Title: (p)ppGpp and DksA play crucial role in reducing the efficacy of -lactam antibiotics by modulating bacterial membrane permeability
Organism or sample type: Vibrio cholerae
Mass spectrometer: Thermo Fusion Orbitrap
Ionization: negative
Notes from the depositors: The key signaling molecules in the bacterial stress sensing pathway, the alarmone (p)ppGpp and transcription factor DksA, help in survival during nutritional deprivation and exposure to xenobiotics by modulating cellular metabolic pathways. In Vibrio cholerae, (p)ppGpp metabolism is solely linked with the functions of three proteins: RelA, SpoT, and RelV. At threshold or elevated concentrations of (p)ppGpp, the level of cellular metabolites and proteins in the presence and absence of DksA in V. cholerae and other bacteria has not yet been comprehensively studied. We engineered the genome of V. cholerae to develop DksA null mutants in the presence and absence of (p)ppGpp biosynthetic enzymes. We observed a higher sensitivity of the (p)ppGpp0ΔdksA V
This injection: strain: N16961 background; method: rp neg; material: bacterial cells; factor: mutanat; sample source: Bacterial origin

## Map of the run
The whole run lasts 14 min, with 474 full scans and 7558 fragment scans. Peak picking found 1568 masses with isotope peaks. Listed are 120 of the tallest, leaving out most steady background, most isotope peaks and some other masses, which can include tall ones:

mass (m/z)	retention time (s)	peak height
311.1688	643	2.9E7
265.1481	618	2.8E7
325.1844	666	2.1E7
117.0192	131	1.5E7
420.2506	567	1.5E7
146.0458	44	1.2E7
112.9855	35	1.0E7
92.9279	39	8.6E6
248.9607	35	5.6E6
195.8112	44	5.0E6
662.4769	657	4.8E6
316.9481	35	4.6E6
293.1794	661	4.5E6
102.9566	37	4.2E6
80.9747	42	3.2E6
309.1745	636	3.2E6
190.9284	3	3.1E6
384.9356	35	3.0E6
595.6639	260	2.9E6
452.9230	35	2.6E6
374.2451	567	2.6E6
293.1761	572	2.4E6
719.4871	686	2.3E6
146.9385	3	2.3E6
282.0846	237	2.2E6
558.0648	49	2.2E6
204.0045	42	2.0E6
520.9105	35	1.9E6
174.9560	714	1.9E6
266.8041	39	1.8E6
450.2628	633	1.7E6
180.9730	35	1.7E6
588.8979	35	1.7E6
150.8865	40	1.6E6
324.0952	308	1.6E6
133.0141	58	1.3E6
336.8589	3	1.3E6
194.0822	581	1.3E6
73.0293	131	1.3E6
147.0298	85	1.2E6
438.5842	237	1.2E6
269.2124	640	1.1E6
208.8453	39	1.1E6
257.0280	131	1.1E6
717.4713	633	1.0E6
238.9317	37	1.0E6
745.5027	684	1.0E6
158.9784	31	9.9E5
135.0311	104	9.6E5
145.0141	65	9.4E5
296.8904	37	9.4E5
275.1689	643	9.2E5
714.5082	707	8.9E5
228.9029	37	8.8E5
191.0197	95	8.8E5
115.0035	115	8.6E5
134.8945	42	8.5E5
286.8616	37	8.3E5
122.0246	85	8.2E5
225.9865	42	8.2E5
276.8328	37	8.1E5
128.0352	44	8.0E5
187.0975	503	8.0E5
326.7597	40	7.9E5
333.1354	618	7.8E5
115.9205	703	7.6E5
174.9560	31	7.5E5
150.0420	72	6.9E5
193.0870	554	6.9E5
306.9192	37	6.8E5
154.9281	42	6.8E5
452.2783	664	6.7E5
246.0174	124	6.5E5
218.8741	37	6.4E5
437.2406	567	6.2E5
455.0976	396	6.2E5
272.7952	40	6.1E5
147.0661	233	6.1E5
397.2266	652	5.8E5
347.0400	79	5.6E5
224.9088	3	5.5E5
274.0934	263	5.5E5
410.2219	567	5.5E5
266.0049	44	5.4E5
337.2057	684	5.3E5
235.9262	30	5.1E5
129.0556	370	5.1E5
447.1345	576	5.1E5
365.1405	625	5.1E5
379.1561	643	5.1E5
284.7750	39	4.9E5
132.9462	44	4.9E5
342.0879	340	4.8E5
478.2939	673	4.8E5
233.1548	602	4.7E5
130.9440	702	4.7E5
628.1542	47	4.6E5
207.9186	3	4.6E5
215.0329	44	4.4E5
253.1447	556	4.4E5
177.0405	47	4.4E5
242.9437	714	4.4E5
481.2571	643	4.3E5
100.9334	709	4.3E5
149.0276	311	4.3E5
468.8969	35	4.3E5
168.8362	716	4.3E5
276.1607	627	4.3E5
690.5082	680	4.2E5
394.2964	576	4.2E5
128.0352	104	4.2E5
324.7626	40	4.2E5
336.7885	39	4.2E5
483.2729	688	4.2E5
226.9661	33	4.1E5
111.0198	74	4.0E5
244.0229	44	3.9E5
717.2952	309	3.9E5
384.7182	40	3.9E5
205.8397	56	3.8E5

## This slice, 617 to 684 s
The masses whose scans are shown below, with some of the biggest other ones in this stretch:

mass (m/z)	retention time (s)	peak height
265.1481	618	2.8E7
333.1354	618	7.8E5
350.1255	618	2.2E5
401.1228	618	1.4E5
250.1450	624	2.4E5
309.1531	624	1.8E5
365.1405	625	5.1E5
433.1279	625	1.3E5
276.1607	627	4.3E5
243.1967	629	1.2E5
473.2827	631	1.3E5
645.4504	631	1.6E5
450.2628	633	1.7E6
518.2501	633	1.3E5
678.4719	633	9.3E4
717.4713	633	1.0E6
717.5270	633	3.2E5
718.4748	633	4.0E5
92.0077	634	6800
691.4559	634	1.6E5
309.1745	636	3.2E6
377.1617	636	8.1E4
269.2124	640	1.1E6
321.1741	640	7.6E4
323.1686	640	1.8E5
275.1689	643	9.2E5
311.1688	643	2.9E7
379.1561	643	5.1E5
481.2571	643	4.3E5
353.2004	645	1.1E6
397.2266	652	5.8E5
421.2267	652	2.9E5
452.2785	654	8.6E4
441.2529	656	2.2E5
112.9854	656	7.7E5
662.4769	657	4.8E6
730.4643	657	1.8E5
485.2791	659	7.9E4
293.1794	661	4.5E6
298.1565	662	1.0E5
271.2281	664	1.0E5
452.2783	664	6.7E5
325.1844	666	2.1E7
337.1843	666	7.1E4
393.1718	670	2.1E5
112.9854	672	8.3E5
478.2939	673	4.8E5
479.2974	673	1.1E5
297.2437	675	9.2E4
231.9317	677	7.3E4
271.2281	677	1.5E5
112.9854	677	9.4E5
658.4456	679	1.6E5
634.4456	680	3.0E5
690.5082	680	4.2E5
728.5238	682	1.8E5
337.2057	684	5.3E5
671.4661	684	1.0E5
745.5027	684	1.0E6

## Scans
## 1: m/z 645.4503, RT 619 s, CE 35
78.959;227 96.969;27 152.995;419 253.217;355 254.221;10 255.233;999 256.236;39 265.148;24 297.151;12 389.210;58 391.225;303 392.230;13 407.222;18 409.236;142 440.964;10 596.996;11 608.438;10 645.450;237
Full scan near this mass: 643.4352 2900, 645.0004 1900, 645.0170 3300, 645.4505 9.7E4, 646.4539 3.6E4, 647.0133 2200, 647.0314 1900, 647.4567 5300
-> PA 16:0_16:1, C35H67O8P, [M-H]-; phosphatidic acid by its class-specific fragments. Chain lengths come from the fragments; sn-positions and double-bond positions are open.
Peaks: 78.959 = O3P- | 152.995 = C3H6O5P- | 253.217 = C16H29O2- | 255.233 = C16H31O2- | 389.210 = C19H34O6P- | 391.225 = C19H36O6P- | 409.236 = C19H38O7P- | 645.450 = C35H66O8P- (precursor)

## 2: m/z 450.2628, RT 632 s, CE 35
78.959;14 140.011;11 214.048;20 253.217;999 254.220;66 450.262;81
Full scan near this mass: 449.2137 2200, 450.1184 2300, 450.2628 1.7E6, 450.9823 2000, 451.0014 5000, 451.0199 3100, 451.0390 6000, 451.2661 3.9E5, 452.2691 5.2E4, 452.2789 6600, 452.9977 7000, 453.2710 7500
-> LPE 16:1, C21H42NO7P, [M-H]-; lysophosphatidylethanolamine by its class-specific fragments. Double-bond position and branching are not determined.
Peaks: 253.217 = C16H29O2- | 450.262 = C21H41NO7P- (precursor)

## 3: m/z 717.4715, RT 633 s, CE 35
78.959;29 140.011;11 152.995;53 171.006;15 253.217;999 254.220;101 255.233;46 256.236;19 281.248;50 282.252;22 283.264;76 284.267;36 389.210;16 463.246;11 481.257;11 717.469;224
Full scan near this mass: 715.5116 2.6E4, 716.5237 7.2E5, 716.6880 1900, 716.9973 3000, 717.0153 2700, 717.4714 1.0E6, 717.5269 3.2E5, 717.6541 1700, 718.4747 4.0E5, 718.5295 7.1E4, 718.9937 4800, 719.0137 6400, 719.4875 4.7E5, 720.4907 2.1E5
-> phosphatidylglycerol (or its isomer BMP); PG 16:1_16:1; C38H71O10P; [M-H]-. Double-bond positions are not determined.
Peaks: 152.995 = C3H6O5P- | 253.217 = C16H29O2- | 255.233 = C16H31O2- | 281.248 = C18H33O2- | 283.264 = C18H35O2- | 717.469 = C38H70O10P- (precursor)

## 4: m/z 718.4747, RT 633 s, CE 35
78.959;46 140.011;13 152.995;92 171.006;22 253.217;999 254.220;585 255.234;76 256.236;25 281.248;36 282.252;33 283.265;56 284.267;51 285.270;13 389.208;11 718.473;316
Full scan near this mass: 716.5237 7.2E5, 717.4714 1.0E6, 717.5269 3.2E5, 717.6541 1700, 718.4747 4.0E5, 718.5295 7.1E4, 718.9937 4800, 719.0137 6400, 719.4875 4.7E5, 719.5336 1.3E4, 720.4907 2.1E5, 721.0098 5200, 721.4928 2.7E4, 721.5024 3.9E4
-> Tentative composition C38H70O10P-.

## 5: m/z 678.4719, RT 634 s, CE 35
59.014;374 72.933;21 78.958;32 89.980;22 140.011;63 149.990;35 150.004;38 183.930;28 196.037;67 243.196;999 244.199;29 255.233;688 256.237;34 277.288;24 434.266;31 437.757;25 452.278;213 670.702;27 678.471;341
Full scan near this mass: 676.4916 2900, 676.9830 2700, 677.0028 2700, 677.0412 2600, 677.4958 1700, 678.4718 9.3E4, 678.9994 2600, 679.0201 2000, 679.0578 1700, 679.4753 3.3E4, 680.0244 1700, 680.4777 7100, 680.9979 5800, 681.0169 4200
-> Ion formula C35H69NO9P-; adduct and structure open.
Peaks: 59.014 = C2H3O2- | 140.011 = C2H7NO4P- | 196.037 = C5H11NO5P- | 243.196 = C14H27O3- | 255.233 = C16H31O2- | 452.278 = C21H43NO7P- | 678.471 = C35H69NO9P- (precursor)

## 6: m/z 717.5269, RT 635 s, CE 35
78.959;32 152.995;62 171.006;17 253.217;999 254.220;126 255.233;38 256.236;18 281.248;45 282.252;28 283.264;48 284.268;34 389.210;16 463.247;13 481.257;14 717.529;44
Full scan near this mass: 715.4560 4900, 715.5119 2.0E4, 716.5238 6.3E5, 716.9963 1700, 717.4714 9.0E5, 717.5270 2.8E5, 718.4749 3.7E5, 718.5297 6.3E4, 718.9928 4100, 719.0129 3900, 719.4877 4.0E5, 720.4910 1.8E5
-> Tentatively the lipid PE 34:1 (C39H76NO8P, [M-H]-). The selected precursor is its M+1 isotope peak. The spectrum may be mixed.

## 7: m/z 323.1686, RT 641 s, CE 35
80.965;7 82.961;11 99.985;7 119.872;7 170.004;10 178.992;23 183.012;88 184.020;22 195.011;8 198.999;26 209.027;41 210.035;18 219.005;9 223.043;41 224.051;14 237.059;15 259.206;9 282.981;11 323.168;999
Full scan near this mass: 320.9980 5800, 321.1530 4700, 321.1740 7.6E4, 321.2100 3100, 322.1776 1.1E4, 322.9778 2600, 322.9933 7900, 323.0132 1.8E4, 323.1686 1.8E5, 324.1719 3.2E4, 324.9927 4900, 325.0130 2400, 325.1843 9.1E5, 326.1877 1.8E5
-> Ion C18H27O3S-, likely [M-H]- of C18H28O3S; structure open.
Peaks: 80.965 = HO3S- | 170.004 = C7H6O3S-• | 183.012 = C8H7O3S- | 184.020 = C8H8O3S-• | 195.011 = C9H7O3S- | 209.027 = C10H9O3S- | 210.035 = C10H10O3S-• | 223.043 = C11H11O3S- | 224.051 = C11H12O3S-• | 237.059 = C12H13O3S- loss of C6H14 | 259.206 = C18H27O- loss of O2S | 323.168 = C18H27O3S- (precursor)
Chance of each structure for C18H28O3S [M-H]-: CCCCCCCC1CCC(C)c2ccc(S(=O)(=O)O)cc21 0.17 | CCCCCCCCC1CCCc2ccc(S(=O)(=O)O)cc21 (in silico) 0.03 | other 0.80

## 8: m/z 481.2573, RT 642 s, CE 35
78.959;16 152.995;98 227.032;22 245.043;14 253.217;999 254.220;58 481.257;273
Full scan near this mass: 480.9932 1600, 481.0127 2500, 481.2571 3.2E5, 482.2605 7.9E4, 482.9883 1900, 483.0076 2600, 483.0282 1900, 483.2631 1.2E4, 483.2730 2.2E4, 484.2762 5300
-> LPG 16:1, C22H43O9P, [M-H]-; lysophosphatidylglycerol by its class-specific fragments.
Peaks: 152.995 = C3H6O5P- | 253.217 = C16H29O2- | 481.257 = C22H42O9P- (precursor)

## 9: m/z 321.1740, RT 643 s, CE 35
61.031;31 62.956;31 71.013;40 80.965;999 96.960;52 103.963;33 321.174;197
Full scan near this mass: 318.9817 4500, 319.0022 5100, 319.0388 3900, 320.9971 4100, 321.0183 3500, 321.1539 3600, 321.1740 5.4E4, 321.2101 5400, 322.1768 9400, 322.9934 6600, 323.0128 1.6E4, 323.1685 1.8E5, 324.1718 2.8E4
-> Ion formula C15H29O5S-; adduct and structure open.
Peaks: 80.965 = HO3S- | 96.960 = HO4S- | 321.174 = C15H29O5S- (precursor)

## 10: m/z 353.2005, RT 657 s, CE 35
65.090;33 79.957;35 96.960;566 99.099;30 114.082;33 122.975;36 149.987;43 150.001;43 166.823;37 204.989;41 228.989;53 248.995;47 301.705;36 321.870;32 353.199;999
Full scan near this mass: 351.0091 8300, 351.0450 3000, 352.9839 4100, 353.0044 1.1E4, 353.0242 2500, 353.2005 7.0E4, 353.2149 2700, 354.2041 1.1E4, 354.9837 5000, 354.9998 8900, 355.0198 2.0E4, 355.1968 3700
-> Ion C16H33O6S-, likely [M+CH3COO]- of C14H30O4S; structure open. This ion alone may not settle the call.
Peaks: 96.960 = HO4S- | 122.975 = C2H3O4S- | 353.199 = C16H33O6S- (precursor)

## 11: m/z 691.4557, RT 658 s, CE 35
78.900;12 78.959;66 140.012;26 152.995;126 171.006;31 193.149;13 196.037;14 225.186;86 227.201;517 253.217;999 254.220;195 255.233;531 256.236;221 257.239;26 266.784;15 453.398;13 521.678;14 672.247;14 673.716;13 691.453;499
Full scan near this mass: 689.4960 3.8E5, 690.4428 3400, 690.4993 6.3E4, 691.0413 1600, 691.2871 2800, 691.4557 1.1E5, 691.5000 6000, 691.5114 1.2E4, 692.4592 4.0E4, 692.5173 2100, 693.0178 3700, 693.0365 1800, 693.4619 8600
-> This mass peaks at the same time as that of scan 1, and together they fit one molecule, C35H67O8P, as [M-H]- there and [M+HCOO]- here. Going by this scan only: [M-H]- of PG 14:0_16:1, C36H69O10P (rule-based lipid annotation). Double-bond positions are not determined.
Peaks: 78.959 = O3P- | 152.995 = C3H6O5P- | 225.186 = C14H25O2- | 227.201 = C14H27O2- | 253.217 = C16H29O2- | 255.233 = C16H31O2- | 691.453 = C36H68O10P- (precursor)

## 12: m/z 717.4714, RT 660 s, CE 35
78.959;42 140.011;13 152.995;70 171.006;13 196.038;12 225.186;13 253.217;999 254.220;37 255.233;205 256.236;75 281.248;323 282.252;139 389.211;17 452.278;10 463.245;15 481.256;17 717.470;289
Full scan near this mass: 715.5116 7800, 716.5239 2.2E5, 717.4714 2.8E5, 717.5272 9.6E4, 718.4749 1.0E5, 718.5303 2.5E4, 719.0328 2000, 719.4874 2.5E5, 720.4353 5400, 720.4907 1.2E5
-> Lipid: PG 16:1_16:1 (C38H71O10P, [M-H]-).
Peaks: 78.959 = O3P- | 152.995 = C3H6O5P- | 253.217 = C16H29O2- | 255.233 = C16H31O2- | 281.248 = C18H33O2- | 717.470 = C38H70O10P- (precursor)

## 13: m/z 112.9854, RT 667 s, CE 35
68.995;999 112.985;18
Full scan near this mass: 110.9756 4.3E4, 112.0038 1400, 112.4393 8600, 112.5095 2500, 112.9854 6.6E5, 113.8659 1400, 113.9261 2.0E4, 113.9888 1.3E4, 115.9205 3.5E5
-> Likely Trifluoroacetic acid, O=C(O)C(F)(F)F (C2HF3O2, [M-H]-). This scan alone may not settle the call.
Peaks: 68.995 = CF3- loss of CO2 | 112.985 = C2F3O2- (precursor)
Chance of each structure for C2HF3O2 [M-H]-: Trifluoroacetic acid, O=C(O)C(F)(F)F 0.77 | other 0.23

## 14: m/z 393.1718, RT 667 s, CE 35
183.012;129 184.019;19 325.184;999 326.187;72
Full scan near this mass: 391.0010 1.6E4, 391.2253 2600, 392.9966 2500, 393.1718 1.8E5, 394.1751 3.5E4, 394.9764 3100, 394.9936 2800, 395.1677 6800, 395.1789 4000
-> Tentatively 4-dodecan-6-ylbenzenesulfonic acid, CCCCCCC(CCCCC)c1ccc(S(=O)(=O)O)cc1 or a related isomer (C18H30O3S, [M-H+HCOONa]-). This ion alone may not settle the call.
Peaks: 183.012 = C8H7O3S- | 325.184 = C18H29O3S- loss of CHNaO2

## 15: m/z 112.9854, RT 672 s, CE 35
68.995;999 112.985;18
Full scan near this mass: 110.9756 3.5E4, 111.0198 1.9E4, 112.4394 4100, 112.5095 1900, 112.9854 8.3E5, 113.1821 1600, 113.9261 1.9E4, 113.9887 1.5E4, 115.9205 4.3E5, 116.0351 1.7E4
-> Likely Trifluoroacetic acid, O=C(O)C(F)(F)F (C2HF3O2, [M-H]-). This scan alone may not settle the call.
Peaks: 68.995 = CF3- loss of CO2 | 112.985 = C2F3O2- (precursor)
Chance of each structure for C2HF3O2 [M-H]-: Trifluoroacetic acid, O=C(O)C(F)(F)F 0.77 | other 0.23

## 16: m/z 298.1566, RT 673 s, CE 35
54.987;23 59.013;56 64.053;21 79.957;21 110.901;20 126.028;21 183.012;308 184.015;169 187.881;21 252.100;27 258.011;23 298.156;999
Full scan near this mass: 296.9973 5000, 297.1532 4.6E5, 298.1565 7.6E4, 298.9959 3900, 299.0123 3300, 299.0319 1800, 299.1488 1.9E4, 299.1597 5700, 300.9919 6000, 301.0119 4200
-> Ion C16H25O3S-, likely [M-H]- of C16H26O3S; structure open. Likely class: Benzene and substituted derivatives. The selected precursor is its M+1 isotope peak.

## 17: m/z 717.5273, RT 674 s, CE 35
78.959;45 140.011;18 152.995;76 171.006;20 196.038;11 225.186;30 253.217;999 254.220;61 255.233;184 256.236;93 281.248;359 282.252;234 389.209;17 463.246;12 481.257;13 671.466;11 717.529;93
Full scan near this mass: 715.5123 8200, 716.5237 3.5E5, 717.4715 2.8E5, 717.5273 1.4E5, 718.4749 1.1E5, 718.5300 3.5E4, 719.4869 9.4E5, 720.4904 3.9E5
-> Tentatively the lipid PE 34:1 (C39H76NO8P, [M-H]-). The selected precursor is its M+1 isotope peak. The spectrum may be mixed.

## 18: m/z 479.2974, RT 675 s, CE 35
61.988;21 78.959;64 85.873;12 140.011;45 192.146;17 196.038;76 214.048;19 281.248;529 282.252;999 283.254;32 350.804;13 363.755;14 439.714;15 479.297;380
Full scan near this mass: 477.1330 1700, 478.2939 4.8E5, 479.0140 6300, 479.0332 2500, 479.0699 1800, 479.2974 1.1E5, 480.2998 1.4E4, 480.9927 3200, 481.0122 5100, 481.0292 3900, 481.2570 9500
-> Ion formula C23H45NO7P-; adduct and structure open. The selected precursor is its M+1 isotope peak.

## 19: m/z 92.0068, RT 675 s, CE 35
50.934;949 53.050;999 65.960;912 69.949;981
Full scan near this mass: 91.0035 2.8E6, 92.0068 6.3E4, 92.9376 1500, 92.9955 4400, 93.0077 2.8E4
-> Reads as inorganic or metal-containing ion.

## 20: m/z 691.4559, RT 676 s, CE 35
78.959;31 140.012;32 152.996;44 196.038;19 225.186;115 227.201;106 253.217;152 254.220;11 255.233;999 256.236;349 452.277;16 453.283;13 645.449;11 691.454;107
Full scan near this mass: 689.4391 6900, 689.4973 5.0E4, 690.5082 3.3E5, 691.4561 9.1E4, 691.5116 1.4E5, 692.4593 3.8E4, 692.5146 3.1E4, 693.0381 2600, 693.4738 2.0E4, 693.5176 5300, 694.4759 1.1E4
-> This mass peaks at the same time as that of scan 1, and the two masses fit one molecule, C35H67O8P, as [M-H]- there and [M+HCOO]- here. So this ion is probably C36H68O10P-.
Peaks: 152.996 = C3H6O5P- | 225.186 = C14H25O2- | 227.201 = C14H27O2- | 253.217 = C16H29O2- | 255.233 = C16H31O2- | 691.454 = C36H68O10P- (precursor)

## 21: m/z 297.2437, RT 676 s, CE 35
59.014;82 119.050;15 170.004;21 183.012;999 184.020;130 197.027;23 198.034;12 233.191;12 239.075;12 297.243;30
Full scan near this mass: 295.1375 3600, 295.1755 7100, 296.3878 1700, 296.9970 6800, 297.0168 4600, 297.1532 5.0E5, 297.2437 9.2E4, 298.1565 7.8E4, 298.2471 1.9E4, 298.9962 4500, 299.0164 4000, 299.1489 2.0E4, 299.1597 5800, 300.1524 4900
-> Ion C18H33O3-, likely [M-H]- of C18H34O3; structure open. The spectrum may be mixed.

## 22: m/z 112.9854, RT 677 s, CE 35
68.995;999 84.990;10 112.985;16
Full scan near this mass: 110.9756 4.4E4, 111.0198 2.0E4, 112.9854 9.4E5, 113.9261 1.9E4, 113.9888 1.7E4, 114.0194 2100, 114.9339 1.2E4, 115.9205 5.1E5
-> Likely Trifluoroacetic acid, O=C(O)C(F)(F)F (C2HF3O2, [M-H]-).
Peaks: 68.995 = CF3- loss of CO2 | 112.985 = C2F3O2- (precursor)
Chance of each structure for C2HF3O2 [M-H]-: Trifluoroacetic acid, O=C(O)C(F)(F)F 0.81 | other 0.19

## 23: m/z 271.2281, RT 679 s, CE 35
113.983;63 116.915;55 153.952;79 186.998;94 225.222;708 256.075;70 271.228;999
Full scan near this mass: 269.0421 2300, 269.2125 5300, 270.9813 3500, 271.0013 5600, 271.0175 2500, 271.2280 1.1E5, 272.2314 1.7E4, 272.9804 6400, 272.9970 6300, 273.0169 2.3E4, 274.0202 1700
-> Ion formula C16H31O3-; adduct and structure open.
Peaks: 225.222 = C15H29O- loss of CH2O2 | 271.228 = C16H31O3- (precursor)

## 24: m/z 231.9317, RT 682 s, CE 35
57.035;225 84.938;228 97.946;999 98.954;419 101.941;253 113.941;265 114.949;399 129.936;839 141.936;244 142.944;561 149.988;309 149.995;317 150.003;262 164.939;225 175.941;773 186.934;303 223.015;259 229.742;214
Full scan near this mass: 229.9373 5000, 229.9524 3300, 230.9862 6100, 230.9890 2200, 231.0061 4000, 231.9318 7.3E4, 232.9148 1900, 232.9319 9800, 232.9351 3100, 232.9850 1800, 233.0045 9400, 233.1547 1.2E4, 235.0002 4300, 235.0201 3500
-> Reads as inorganic or metal-containing ion.

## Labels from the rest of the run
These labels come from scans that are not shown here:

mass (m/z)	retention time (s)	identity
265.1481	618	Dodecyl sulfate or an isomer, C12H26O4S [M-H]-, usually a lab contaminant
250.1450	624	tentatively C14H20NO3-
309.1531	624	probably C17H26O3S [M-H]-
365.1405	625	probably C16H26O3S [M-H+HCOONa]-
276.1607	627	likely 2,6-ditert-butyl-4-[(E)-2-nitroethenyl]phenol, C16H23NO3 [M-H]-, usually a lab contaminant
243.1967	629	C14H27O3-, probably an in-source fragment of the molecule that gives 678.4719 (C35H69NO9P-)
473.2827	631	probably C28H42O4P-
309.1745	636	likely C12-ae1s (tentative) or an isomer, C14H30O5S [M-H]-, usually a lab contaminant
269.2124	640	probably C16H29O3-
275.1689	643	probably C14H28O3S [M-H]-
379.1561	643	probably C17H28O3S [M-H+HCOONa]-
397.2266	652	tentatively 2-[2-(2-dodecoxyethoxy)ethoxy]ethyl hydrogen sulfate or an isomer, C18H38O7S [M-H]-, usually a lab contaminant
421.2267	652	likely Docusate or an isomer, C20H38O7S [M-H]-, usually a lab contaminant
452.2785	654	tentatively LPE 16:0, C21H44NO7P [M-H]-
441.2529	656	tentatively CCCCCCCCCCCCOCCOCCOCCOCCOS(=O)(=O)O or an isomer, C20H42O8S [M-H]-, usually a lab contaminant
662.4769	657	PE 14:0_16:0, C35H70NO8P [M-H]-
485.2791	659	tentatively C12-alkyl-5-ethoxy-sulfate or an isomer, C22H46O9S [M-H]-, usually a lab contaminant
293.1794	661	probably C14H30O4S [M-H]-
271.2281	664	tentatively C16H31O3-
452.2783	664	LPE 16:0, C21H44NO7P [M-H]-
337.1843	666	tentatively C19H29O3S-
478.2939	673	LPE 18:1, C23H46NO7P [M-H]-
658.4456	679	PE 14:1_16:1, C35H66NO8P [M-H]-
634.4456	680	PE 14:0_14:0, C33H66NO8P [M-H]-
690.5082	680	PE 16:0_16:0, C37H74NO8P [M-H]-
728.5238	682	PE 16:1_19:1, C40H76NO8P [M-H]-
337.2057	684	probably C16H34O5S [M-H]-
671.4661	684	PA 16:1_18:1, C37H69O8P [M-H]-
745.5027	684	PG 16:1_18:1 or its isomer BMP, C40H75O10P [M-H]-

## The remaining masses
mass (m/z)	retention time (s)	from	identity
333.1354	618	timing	probably [M-H+HCOONa]- of the molecule that gives 265.1481 (Dodecyl sulfate or an isomer), usually a lab contaminant
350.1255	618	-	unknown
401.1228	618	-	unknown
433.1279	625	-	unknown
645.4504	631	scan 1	PA 16:0_16:1, C35H67O8P [M-H]-
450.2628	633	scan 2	LPE 16:1, C21H42NO7P [M-H]-
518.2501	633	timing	probably [M-H+HCOONa]- of the molecule that gives 450.2628 (LPE 16:1)
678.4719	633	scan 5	C35H69NO9P-
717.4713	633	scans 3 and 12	PG 16:1_16:1 or its isomer BMP, C38H71O10P [M-H]-
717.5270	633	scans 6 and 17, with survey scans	probably an isotope peak of 716.5237
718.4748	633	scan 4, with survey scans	probably an isotope peak of 717.4713
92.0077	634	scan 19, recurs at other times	probably an inorganic or metal-containing ion (perhaps background, or a peak's tail)
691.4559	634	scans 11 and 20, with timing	PG 14:0_16:1 or its isomer BMP, C36H69O10P [M-H]-, though it may just be [M+HCOO]- of the molecule that gives 645.4504 (PA 16:0_16:1)
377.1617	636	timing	probably [M-H+HCOONa]- of the molecule that gives 309.1745 (likely C12-ae1s (tentative) or an isomer), usually a lab contaminant
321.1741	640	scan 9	C15H29O5S-
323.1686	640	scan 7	probably C18H28O3S [M-H]-
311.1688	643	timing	probably [M-H]- of the molecule that gives 379.1561 (C17H28O3S)
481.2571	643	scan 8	LPG 16:1, C22H43O9P [M-H]-
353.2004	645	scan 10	probably C14H30O4S [M+CH3COO]-
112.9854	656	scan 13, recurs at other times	likely Trifluoroacetic acid, C2HF3O2 [M-H]-, usually a lab contaminant (perhaps background, or a peak's tail)
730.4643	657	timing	probably [M-H+HCOONa]- of the molecule that gives 662.4769 (PE 14:0_16:0)
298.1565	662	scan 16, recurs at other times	perhaps an isotope peak of C16H25O3S- (perhaps background, or a peak's tail)
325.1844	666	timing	probably [M-H]- of the molecule that gives 393.1718 (tentatively 4-dodecan-6-ylbenzenesulfonic acid or an isomer), usually a lab contaminant
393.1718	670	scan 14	tentatively 4-dodecan-6-ylbenzenesulfonic acid or an isomer, C18H30O3S [M-H+HCOONa]-, usually a lab contaminant
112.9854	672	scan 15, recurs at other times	likely Trifluoroacetic acid, C2HF3O2 [M-H]-, usually a lab contaminant (perhaps background, or a peak's tail)
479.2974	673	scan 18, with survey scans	probably an isotope peak of 478.2939
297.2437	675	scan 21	probably C18H34O3 [M-H]- (the spectrum may be mixed)
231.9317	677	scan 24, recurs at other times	probably an inorganic or metal-containing ion (perhaps background, or a peak's tail)
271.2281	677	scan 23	C16H31O3-
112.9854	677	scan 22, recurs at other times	likely Trifluoroacetic acid, C2HF3O2 [M-H]-, usually a lab contaminant (perhaps background, or a peak's tail)

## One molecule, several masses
- At 618 s, 2 masses probably come from one molecule, Dodecyl sulfate or an isomer (C12H26O4S), usually a lab contaminant: 265.1481 [M-H]- and 333.1354 [M-H+HCOONa]-.
- At 633 s, 2 masses probably come from one molecule, LPE 16:1 (C21H42NO7P): 450.2628 [M-H]- and 518.2501 [M-H+HCOONa]-.
- At 636 s, 2 masses probably come from one molecule, likely C12-ae1s (tentative) or an isomer (C14H30O5S), usually a lab contaminant: 309.1745 [M-H]- and 377.1617 [M-H+HCOONa]-.
- At 643 s, 2 masses probably come from one molecule, C17H28O3S: 379.1561 [M-H+HCOONa]- and 311.1688 [M-H]-.
- At 657 s, 2 masses probably come from one molecule, PE 14:0_16:0 (C35H70NO8P): 662.4769 [M-H]- and 730.4643 [M-H+HCOONa]-.
- At 670 s, 2 masses probably come from one molecule, tentatively 4-dodecan-6-ylbenzenesulfonic acid or an isomer (C18H30O3S), usually a lab contaminant: 393.1718 [M-H+HCOONa]- and 325.1844 [M-H]-.